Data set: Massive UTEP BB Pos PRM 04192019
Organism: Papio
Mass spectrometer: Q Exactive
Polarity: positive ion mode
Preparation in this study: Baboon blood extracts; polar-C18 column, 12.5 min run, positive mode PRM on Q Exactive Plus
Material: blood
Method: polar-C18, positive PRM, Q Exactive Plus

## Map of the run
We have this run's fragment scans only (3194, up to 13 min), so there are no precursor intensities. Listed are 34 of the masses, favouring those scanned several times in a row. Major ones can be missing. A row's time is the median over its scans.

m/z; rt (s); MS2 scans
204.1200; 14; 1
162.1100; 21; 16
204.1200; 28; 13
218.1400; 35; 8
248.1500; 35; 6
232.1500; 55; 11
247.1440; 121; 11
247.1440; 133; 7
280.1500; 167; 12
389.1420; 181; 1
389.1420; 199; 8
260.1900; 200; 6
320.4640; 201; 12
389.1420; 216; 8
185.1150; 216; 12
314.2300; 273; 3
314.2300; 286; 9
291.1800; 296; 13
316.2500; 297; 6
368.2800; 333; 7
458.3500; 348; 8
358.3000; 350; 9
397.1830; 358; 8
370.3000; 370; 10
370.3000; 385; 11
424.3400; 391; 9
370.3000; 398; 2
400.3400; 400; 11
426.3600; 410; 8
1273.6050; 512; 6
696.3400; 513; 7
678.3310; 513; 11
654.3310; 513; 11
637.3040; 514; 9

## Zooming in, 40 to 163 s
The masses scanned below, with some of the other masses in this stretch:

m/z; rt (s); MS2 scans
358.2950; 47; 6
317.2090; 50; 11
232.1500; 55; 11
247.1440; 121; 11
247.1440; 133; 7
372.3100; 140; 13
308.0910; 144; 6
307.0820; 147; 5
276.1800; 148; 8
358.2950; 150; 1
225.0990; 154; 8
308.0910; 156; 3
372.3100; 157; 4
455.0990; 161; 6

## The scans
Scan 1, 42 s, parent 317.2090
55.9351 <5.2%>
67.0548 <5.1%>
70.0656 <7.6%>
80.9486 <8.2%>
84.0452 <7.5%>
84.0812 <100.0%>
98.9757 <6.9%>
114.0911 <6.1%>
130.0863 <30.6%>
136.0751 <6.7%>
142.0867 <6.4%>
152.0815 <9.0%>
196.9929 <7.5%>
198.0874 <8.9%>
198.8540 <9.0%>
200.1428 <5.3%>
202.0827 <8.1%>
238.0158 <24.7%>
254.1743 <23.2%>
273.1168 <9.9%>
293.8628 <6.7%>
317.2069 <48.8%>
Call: Best ion formula, uncertain: C15H29N2O5+. A better scan would help confirm this.
Annotated peaks:
- m/z 317.2069 C15H29N2O5+ (precursor)
- m/z 254.1743 C14H24NO3+ (loss of CH5NO2)
- m/z 200.1428 C14H18N+
- m/z 142.0867 C7H12NO2+ (loss of C8H17NO3)
- m/z 136.0751 C8H10NO+
- m/z 130.0863 C6H12NO2+ (loss of C9H17NO3)
- m/z 114.0911 C6H12NO+
- m/z 84.0812 C5H10N+
- m/z 84.0452 C4H6NO+
- m/z 70.0656 C4H8N+
- m/z 67.0548 C5H7+
Possible structures for C15H28N2O5 [M+H]+ (probability):
- 0.25 9-[[(5S)-5-amino-5-carboxypentyl]amino]-9-oxononanoic acid, NC(CCCCNC(=O)CCCCCCCC(=O)O)C(=O)O
- 0.06 9-[[(1S)-5-amino-1-carboxypentyl]amino]-9-oxononanoic acid, NCCCCC(NC(=O)CCCCCCCC(=O)O)C(=O)O (in silico)
- 0.69 none of these

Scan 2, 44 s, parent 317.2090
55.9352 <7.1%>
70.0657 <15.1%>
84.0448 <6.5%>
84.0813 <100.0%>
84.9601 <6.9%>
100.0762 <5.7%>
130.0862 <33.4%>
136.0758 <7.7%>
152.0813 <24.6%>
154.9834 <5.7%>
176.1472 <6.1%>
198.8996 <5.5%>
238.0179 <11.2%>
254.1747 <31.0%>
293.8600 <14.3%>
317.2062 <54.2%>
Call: Best ion formula, uncertain: C15H29N2O5+.
Annotated peaks:
- m/z 317.2062 C15H29N2O5+ (precursor)
- m/z 254.1747 C14H24NO3+ (loss of CH5NO2)
- m/z 136.0758 C8H10NO+
- m/z 130.0862 C6H12NO2+ (loss of C9H17NO3)
- m/z 100.0762 C5H10NO+
- m/z 84.0813 C5H10N+
- m/z 84.0448 C4H6NO+
- m/z 70.0657 C4H8N+
Possible structures for C15H28N2O5 [M+H]+ (probability):
- 0.34 9-[[(5S)-5-amino-5-carboxypentyl]amino]-9-oxononanoic acid, NC(CCCCNC(=O)CCCCCCCC(=O)O)C(=O)O
- 0.08 9-[[(1S)-5-amino-1-carboxypentyl]amino]-9-oxononanoic acid, NCCCCC(NC(=O)CCCCCCCC(=O)O)C(=O)O (in silico)
- 0.58 none of these

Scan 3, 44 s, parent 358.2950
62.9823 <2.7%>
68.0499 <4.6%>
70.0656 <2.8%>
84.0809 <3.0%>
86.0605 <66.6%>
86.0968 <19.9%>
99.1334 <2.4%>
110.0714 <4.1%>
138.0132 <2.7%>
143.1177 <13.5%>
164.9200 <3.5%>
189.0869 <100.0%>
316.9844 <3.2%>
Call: Best ion formula, uncertain: C20H40NO4+. The call may need more than this one scan. Some main peaks are unassigned, so the spectrum may be mixed.

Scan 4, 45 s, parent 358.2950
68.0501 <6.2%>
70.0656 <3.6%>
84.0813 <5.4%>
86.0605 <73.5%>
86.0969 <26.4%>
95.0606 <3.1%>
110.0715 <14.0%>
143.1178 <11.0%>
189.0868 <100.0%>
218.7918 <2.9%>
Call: Best ion formula, uncertain: C20H40NO4+. The call may need more than this one scan.

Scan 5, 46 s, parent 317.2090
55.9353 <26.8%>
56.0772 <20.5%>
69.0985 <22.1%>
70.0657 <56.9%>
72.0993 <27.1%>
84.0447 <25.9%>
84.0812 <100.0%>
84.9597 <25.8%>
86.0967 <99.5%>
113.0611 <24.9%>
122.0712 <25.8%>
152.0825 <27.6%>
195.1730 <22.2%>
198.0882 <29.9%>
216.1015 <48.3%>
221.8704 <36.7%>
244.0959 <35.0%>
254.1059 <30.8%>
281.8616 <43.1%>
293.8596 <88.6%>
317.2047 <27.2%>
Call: Best ion formula, uncertain: C15H29N2O5+. A better scan would help confirm this.
Annotated peaks:
- m/z 317.2047 C15H29N2O5+ (precursor)
- m/z 195.1730 C13H23O+ (loss of C2H6N2O4)
- m/z 113.0611 C6H9O2+
- m/z 86.0967 C5H12N+
- m/z 84.0812 C5H10N+
- m/z 84.0447 C4H6NO+
- m/z 70.0657 C4H8N+
Possible structures for C15H28N2O5 [M+H]+ (probability):
- 0.25 9-[[(5S)-5-amino-5-carboxypentyl]amino]-9-oxononanoic acid, NC(CCCCNC(=O)CCCCCCCC(=O)O)C(=O)O
- 0.06 9-[[(1S)-5-amino-1-carboxypentyl]amino]-9-oxononanoic acid, NCCCCC(NC(=O)CCCCCCCC(=O)O)C(=O)O (in silico)
- 0.69 none of these

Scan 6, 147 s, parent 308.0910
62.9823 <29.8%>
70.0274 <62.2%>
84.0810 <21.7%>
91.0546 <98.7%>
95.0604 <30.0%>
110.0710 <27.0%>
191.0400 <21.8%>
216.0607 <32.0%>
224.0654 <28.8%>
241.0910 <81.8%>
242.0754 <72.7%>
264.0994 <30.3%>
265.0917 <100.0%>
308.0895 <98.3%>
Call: Fragments with one fitting formula: 95.0604 C5H7N2+, 91.0546 C7H7+, 84.0810 C5H10N+.

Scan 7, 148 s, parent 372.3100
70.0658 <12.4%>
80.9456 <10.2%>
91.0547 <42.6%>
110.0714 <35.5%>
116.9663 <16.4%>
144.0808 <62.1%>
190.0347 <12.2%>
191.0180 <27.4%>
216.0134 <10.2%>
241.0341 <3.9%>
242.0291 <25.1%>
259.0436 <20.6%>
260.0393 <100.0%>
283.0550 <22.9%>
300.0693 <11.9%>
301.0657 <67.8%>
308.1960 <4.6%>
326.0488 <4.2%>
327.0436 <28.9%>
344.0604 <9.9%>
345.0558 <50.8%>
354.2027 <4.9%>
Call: Fragments with one fitting formula: 91.0547 C7H7+, 70.0658 C4H8N+.

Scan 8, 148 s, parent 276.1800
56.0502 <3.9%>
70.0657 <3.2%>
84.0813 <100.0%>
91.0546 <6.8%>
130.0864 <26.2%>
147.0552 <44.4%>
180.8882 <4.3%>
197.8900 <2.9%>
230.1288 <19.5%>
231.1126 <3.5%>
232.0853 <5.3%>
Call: Likely inorganic or metal-containing ion. A better scan would help confirm this.

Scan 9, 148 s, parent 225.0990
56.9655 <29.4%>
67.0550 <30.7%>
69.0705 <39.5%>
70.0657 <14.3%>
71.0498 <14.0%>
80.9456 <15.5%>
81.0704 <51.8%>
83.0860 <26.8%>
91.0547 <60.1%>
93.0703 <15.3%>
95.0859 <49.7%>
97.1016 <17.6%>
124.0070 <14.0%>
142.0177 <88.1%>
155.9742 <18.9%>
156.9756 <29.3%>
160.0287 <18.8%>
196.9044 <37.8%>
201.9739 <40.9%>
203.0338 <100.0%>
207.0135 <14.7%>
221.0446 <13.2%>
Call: Fragments with one fitting formula: 95.0859 C7H11+, 93.0703 C7H9+, 91.0547 C7H7+, 83.0860 C6H11+, 81.0704 C6H9+, 70.0657 C4H8N+, 69.0705 C5H9+, 67.0550 C5H7+.

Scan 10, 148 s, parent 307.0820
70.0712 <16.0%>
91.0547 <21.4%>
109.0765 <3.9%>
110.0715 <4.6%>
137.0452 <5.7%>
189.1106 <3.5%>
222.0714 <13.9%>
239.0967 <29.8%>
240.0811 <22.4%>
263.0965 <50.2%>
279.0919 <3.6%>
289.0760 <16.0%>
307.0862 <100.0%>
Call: Fragments with one fitting formula: 109.0765 C6H9N2+, 91.0547 C7H7+.

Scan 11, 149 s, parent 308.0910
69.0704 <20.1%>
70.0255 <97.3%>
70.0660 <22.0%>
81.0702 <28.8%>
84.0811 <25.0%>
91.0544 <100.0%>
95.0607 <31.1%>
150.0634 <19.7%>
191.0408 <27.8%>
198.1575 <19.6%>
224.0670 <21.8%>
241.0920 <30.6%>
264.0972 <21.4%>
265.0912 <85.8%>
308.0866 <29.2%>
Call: Fragments with one fitting formula: 95.0607 C5H7N2+, 91.0544 C7H7+, 84.0811 C5H10N+, 81.0702 C6H9+, 70.0660 C4H8N+, 69.0704 C5H9+.

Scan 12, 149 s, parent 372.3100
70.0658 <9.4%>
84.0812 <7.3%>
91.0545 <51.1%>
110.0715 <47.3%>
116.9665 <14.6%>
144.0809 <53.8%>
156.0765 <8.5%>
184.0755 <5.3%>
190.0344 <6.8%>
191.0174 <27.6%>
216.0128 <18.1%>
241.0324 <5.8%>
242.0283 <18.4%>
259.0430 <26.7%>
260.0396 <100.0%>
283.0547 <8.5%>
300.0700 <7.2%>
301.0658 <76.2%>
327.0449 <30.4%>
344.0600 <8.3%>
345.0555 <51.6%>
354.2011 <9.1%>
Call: Fragments with one fitting formula: 91.0545 C7H7+, 84.0812 C5H10N+, 70.0658 C4H8N+.

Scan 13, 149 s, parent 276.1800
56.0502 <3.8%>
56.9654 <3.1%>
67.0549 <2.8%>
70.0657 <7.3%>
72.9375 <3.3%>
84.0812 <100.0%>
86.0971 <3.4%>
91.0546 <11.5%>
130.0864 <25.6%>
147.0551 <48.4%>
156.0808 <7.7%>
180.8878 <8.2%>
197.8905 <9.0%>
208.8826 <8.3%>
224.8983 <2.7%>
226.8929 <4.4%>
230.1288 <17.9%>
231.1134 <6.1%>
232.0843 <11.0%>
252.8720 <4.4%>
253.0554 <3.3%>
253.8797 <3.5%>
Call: Likely inorganic or metal-containing ion. A better scan would help confirm this.

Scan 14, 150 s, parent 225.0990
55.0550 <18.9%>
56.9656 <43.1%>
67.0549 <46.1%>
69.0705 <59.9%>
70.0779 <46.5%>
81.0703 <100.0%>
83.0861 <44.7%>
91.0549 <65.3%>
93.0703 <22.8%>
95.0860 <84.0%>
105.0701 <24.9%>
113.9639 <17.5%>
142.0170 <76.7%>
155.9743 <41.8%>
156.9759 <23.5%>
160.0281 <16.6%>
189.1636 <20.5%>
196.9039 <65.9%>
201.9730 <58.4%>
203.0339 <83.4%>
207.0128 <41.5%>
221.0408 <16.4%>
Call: Fragments with one fitting formula: 105.0701 C8H9+, 95.0860 C7H11+, 93.0703 C7H9+, 91.0549 C7H7+, 83.0861 C6H11+, 81.0703 C6H9+, 69.0705 C5H9+, 67.0549 C5H7+, 55.0550 C4H7+.

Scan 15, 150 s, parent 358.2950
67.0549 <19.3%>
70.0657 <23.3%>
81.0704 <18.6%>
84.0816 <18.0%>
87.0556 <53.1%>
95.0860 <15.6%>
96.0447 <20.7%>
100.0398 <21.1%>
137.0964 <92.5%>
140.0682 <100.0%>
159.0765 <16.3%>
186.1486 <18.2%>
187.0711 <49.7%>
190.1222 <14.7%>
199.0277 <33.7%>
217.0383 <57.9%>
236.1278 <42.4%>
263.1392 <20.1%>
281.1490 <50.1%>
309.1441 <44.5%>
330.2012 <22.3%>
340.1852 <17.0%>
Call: Best ion formula, uncertain: C20H40NO4+. Some main peaks are unassigned, so the spectrum may be mixed.

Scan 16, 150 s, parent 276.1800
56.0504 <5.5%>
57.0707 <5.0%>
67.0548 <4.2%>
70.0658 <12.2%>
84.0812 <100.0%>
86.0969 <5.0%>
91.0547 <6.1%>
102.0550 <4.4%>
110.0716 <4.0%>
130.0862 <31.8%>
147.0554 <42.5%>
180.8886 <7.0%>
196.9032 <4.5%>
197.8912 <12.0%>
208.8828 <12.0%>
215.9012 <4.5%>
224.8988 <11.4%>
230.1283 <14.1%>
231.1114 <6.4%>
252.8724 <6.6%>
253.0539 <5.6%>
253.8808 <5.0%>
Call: Likely inorganic or metal-containing ion. A better scan would help confirm this.

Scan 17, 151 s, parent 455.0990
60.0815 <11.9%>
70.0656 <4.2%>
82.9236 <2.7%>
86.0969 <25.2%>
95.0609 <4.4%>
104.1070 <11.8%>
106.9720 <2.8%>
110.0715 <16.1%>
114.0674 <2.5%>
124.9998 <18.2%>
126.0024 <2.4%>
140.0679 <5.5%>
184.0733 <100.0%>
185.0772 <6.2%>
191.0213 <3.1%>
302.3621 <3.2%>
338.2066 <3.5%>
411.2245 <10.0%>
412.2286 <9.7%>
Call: Fragments with one fitting formula: 104.1070 C5H14NO+, 86.0969 C5H12N+, 60.0815 C3H10N+.

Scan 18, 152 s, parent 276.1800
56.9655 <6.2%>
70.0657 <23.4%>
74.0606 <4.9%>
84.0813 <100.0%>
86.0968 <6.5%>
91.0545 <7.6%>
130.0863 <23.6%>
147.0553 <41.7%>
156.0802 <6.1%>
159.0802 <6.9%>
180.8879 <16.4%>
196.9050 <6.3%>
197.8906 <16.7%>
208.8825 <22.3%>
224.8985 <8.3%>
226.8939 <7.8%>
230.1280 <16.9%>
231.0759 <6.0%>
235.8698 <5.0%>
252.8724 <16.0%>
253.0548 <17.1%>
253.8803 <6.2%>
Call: C13H26NO5+; most likely C13H25NO5 as [M+H]+. No structure assigned. A better scan would help confirm this.
Annotated peaks:
- m/z 159.0802 C11H11O+
- m/z 130.0863 C6H12NO2+ (loss of C7H14O3)
- m/z 91.0545 C7H7+
- m/z 86.0968 C5H12N+ (loss of C8H14O5)
- m/z 84.0813 C5H10N+ (loss of C8H16O5)
- m/z 74.0606 C3H8NO+
- m/z 70.0657 C4H8N+

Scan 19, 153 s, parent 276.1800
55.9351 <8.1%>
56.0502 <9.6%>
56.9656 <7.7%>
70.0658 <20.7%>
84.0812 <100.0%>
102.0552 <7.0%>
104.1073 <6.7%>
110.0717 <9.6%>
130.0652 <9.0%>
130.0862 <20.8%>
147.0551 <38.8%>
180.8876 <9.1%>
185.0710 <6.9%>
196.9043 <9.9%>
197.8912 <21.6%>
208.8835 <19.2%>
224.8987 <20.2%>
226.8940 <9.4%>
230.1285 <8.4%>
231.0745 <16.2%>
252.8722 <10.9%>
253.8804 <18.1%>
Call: Best ion formula, uncertain: C13H26NO5+. A better scan would help confirm this.

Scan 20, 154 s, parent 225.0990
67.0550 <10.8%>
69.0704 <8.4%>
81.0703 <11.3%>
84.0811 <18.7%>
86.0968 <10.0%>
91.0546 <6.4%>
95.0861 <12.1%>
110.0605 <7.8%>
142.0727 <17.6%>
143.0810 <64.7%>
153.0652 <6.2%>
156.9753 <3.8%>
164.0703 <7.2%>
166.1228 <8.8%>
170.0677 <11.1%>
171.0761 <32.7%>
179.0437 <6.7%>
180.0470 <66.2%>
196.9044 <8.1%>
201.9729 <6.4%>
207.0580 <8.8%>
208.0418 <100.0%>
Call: Losses from the precursor: C2H8NO4P to 84.0811. Fragments with one fitting formula: 95.0861 C7H11+, 91.0546 C7H7+, 86.0968 C5H12N+, 84.0811 C5H10N+, 81.0703 C6H9+, 69.0704 C5H9+, 67.0550 C5H7+.

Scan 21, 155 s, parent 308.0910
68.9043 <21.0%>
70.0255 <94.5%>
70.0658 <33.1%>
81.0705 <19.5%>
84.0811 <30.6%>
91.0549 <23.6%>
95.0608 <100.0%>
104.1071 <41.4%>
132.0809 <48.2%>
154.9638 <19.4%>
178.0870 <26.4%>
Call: Fragments with one fitting formula: 132.0809 C9H10N+, 104.1071 C5H14NO+, 95.0608 C5H7N2+, 91.0549 C7H7+, 84.0811 C5H10N+, 81.0705 C6H9+, 70.0658 C4H8N+.

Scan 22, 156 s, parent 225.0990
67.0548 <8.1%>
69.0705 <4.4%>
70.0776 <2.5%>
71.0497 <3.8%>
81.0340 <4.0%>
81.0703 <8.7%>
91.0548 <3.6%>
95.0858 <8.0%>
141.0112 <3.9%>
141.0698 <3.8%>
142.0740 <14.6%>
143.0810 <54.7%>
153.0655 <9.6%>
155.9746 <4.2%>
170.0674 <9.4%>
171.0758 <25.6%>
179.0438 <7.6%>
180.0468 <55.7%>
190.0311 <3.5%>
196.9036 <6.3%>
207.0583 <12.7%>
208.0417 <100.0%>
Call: Fragments with one fitting formula: 95.0858 C7H11+, 81.0703 C6H9+, 67.0548 C5H7+.

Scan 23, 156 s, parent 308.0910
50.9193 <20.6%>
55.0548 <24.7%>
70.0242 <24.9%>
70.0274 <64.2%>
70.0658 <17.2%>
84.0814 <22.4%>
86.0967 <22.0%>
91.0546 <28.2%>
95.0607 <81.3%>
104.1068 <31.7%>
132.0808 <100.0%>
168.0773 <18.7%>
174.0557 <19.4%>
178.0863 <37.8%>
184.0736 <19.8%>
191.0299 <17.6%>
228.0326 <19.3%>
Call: Tentative formulas, best first: C13H15ClN5O2+, score 0.54. The first would be C13H14ClN5O2 as [M+H]+. Under C13H15ClN5O2+: assigned ions: 228.0326 C12H7ClN3+, 168.0773 C7H10N3O2+, 132.0808 C9H10N+, 95.0607 C5H7N2+, 91.0546 C7H7+, 86.0967 C5H12N+, 84.0814 C5H10N+, 70.0658 C4H8N+, 55.0548 C4H7+.

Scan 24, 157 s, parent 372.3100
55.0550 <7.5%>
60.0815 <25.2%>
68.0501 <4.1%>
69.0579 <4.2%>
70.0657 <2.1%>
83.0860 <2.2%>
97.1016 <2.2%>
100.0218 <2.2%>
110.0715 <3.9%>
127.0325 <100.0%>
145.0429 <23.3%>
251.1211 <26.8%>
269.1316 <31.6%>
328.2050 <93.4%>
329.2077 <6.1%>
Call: Composition C21H42NO4+; not identified further. A better scan would help confirm this. Some main peaks are unassigned, so the spectrum may be mixed.

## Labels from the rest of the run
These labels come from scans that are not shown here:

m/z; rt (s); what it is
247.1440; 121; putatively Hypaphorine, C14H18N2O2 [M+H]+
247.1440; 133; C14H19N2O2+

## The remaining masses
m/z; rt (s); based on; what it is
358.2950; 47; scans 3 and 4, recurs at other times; tentatively C20H40NO4+ (the spectrum may be mixed) (perhaps background, or a peak's tail)
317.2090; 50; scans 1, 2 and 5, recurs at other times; tentatively C15H29N2O5+ (perhaps background, or a peak's tail)
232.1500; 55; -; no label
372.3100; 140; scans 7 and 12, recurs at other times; no label (perhaps background, or a peak's tail)
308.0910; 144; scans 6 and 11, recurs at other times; no label (perhaps background, or a peak's tail)
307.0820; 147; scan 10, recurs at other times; no label (perhaps background, or a peak's tail)
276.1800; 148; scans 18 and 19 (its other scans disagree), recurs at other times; probably C13H25NO5 [M+H]+ (perhaps background, or a peak's tail)
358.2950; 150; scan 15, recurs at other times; tentatively C20H40NO4+ (the spectrum may be mixed) (perhaps background, or a peak's tail)
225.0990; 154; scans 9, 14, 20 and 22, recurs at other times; no label (perhaps background, or a peak's tail)
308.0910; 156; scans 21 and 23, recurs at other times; no label (perhaps background, or a peak's tail)
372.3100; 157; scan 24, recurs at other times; probably C21H42NO4+ (the spectrum may be mixed) (perhaps background, or a peak's tail)
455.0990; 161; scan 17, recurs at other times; no label (perhaps background, or a peak's tail)